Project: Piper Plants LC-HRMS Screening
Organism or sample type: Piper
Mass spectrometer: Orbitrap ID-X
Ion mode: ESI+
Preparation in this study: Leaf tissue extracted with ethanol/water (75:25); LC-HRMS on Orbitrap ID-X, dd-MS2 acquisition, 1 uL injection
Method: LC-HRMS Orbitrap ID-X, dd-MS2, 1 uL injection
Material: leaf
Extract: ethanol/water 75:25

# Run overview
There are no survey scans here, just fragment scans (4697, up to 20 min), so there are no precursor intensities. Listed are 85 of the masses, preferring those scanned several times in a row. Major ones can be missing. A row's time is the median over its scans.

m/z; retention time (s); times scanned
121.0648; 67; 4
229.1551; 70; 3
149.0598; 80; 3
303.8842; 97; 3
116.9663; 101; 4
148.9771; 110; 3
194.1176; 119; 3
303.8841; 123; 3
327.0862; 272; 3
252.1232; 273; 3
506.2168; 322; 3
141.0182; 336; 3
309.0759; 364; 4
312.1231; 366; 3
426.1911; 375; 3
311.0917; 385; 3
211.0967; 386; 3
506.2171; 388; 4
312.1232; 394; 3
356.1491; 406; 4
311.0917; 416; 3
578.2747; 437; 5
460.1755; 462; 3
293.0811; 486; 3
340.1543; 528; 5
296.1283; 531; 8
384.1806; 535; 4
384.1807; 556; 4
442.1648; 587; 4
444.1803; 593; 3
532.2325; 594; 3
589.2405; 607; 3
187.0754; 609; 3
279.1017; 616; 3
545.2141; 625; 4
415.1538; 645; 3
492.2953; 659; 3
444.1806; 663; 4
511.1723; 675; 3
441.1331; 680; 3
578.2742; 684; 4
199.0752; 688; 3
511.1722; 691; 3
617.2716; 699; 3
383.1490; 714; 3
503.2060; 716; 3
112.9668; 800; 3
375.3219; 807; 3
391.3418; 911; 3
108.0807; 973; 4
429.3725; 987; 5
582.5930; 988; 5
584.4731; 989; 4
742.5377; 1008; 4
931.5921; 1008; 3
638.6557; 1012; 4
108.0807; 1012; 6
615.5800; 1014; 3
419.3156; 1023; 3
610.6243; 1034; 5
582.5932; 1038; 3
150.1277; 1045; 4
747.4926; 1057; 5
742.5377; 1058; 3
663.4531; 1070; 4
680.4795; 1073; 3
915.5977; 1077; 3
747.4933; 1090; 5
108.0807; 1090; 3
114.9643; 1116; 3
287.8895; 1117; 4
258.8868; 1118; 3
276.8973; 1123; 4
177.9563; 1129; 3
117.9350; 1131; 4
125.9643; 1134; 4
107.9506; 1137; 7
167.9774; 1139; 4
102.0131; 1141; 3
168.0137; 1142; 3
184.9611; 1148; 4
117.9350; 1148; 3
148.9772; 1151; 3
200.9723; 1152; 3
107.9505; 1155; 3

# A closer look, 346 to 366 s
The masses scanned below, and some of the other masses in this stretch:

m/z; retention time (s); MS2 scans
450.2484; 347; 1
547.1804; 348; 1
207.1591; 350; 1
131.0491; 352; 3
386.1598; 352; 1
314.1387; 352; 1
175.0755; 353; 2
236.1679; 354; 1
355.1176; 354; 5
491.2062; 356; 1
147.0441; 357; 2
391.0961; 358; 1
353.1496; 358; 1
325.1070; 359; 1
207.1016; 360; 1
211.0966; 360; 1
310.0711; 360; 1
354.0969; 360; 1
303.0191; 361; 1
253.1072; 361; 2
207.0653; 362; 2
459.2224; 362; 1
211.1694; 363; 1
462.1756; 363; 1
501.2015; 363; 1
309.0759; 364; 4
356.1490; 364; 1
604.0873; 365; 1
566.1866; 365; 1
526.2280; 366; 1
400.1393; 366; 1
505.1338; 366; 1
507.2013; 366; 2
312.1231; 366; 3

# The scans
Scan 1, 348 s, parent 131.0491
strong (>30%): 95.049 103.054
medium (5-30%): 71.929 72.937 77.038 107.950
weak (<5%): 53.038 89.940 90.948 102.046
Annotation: Ion formula C9H7O+; adduct and structure open. May be an in-source fragment. (p = 1.00)

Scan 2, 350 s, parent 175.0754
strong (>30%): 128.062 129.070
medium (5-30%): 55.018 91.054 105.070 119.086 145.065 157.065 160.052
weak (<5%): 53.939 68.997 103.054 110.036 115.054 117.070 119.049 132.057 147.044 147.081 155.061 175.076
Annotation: Assigned product ions: 157.065 C11H9O+, 129.070 C10H9+, 105.070 C8H9+, 91.054 C7H7+. Ion formula C11H11O2+; adduct and structure open. (p = 1.00)

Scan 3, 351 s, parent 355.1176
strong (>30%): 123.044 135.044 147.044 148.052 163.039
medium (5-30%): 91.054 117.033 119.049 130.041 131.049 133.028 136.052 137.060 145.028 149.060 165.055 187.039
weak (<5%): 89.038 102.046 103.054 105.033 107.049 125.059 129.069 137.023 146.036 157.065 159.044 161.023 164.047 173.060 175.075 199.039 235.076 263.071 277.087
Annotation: Fragments: 163.039 C9H7O3+, 147.044 C9H7O2+. Likely formula C20H18O6 ([M+H]+, ion C20H19O6+). (p = 0.79)

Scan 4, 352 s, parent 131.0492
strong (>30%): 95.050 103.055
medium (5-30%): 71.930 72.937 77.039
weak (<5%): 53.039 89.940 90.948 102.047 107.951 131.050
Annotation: Fragments: 103.055 C8H7+, 77.039 C6H5+. Ion formula C9H7O+; adduct and structure open. May be an in-source fragment. (p = 1.00)

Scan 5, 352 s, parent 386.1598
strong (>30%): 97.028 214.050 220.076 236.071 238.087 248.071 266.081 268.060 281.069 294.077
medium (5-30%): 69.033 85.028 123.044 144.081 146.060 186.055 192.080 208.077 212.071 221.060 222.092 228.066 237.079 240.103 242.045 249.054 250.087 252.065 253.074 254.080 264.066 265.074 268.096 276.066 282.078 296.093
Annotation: Likely formula C21H23NO6 ([M+H]+, ion C21H24NO6+). (p = 0.91)

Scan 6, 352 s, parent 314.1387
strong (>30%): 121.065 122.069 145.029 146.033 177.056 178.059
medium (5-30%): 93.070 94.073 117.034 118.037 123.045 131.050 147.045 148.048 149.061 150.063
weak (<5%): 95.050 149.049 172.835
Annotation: Ion formula C18H20NO4+; adduct and structure open. A better scan would help confirm this.

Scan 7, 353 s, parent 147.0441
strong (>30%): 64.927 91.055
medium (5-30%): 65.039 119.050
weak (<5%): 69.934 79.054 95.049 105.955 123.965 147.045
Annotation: Peaks explained: 119.050 C8H7O+, 91.055 C7H7+, 65.039 C5H5+. Ion formula C9H7O2+; adduct and structure open. (p = 1.00)

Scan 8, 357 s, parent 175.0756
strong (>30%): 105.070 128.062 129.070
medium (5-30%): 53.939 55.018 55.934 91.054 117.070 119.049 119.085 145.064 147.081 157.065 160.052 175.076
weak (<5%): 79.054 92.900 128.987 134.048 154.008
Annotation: Fragments: 129.070 C10H9+, 105.070 C8H9+, 91.054 C7H7+. Ion formula C11H11O2+; adduct and structure open. (p = 1.00)

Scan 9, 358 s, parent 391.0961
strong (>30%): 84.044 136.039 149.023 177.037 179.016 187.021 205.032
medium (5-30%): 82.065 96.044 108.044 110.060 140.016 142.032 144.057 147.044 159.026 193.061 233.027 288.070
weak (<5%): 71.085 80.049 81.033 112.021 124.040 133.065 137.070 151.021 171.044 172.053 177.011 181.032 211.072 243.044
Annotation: Formula candidates: C18H19N2O6S+ 0.59. Top candidate: [M+H]+ of C18H18N2O6S. If C18H19N2O6S+: assigned product ions: 187.021 C11H7OS+, 179.016 C9H7O2S+, 177.037 C10H9OS+, 84.044 C4H6NO+.

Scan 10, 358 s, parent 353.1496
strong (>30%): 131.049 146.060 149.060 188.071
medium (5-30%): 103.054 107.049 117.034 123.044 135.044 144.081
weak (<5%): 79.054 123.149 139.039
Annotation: Fragment formulas: 188.071 C11H10NO2+, 149.060 C9H9O2+, 146.060 C9H8NO+, 131.049 C9H7O+. Ion formula C20H21N2O4+; adduct and structure open. (p = 1.00)

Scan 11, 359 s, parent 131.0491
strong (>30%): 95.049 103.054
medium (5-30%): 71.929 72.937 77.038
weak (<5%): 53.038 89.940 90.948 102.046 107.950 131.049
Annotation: Assigned ions: 103.054 C8H7+, 77.038 C6H5+. Ion formula C9H7O+; adduct and structure open. (p = 1.00)

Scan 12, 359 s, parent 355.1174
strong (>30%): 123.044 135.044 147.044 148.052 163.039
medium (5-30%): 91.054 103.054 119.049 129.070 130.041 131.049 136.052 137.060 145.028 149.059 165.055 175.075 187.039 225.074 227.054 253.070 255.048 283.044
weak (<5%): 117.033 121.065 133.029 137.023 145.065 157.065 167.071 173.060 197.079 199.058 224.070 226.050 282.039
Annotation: Fragments: 163.039 C9H7O3+, 147.044 C9H7O2+, 135.044 C8H7O2+, 123.044 C7H7O2+. Likely formula C20H18O6 ([M+H]+, ion C20H19O6+). (p = 0.77)

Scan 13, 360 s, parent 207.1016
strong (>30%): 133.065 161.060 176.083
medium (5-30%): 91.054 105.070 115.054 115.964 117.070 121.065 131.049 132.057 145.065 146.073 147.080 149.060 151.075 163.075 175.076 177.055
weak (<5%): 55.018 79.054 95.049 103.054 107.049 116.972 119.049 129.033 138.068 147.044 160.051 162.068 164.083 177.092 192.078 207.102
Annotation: Peaks explained: 161.060 C10H9O2+, 133.065 C9H9O+. Ion formula C12H15O3+; adduct and structure open. (p = 1.00)

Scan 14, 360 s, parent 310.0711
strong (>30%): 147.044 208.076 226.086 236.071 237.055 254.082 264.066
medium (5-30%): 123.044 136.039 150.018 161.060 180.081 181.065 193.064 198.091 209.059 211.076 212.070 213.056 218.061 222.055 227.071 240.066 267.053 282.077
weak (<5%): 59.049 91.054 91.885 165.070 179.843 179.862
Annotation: Precursor loses CH2O2 to 264.066, C2H2O3 to 236.071. Fragment formulas: 264.066 C16H10NO3+, 254.082 C15H12NO3+, 236.071 C15H10NO2+, 147.044 C9H7O2+. Likely formula C17H11NO5 ([M+H]+, ion C17H12NO5+). (p = 0.84)

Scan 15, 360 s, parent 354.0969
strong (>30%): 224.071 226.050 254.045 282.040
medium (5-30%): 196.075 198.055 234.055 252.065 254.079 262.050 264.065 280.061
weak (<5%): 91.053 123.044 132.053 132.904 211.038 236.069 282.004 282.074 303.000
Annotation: Assigned product ions: 282.040 C15H8NO5+, 226.050 C13H8NO3+. Best ion formula, uncertain: C19H16NO6+. (p = 0.69)

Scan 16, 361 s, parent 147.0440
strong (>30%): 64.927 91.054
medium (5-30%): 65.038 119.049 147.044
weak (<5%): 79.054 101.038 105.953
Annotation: Assigned ions: 119.049 C8H7O+, 91.054 C7H7+. Ion formula C9H7O2+; adduct and structure open. (p = 1.00)

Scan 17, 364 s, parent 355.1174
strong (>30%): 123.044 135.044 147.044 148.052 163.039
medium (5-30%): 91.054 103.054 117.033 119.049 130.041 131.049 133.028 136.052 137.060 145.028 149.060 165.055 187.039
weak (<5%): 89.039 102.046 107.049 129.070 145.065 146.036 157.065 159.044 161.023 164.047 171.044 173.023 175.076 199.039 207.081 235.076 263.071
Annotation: Fragment formulas: 163.039 C9H7O3+, 147.044 C9H7O2+, 135.044 C8H7O2+, 123.044 C7H7O2+. Likely formula C20H18O6 ([M+H]+, ion C20H19O6+). (p = 0.79)

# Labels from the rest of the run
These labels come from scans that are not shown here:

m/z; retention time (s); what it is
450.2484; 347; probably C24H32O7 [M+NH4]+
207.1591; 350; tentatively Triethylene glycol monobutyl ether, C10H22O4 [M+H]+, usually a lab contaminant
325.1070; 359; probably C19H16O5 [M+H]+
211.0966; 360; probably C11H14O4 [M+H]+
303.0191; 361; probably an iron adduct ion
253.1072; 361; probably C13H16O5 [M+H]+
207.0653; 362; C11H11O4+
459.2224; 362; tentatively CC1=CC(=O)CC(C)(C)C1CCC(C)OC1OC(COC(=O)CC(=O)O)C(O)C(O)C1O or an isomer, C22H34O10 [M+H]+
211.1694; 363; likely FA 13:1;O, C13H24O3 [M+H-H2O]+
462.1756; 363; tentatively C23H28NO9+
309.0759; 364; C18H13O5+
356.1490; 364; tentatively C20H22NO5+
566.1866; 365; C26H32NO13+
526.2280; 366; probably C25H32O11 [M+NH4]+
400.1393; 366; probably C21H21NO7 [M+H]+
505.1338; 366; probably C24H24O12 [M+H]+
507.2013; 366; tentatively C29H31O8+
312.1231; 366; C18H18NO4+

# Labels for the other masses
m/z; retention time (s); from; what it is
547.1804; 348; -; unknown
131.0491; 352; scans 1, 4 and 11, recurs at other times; C9H7O+ (perhaps background, or a peak's tail)
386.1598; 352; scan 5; probably C21H23NO6 [M+H]+
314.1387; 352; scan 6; probably C18H20NO4+
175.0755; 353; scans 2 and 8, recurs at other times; C11H11O2+ (perhaps background, or a peak's tail)
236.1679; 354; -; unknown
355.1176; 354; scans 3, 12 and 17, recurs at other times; probably C20H18O6 [M+H]+ (perhaps background, or a peak's tail)
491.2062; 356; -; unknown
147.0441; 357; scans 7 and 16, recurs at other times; C9H7O2+ (perhaps background, or a peak's tail)
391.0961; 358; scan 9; unknown
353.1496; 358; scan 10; C20H21N2O4+
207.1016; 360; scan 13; C12H15O3+
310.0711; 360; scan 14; probably C17H11NO5 [M+H]+
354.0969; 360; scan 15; tentatively C19H16NO6+
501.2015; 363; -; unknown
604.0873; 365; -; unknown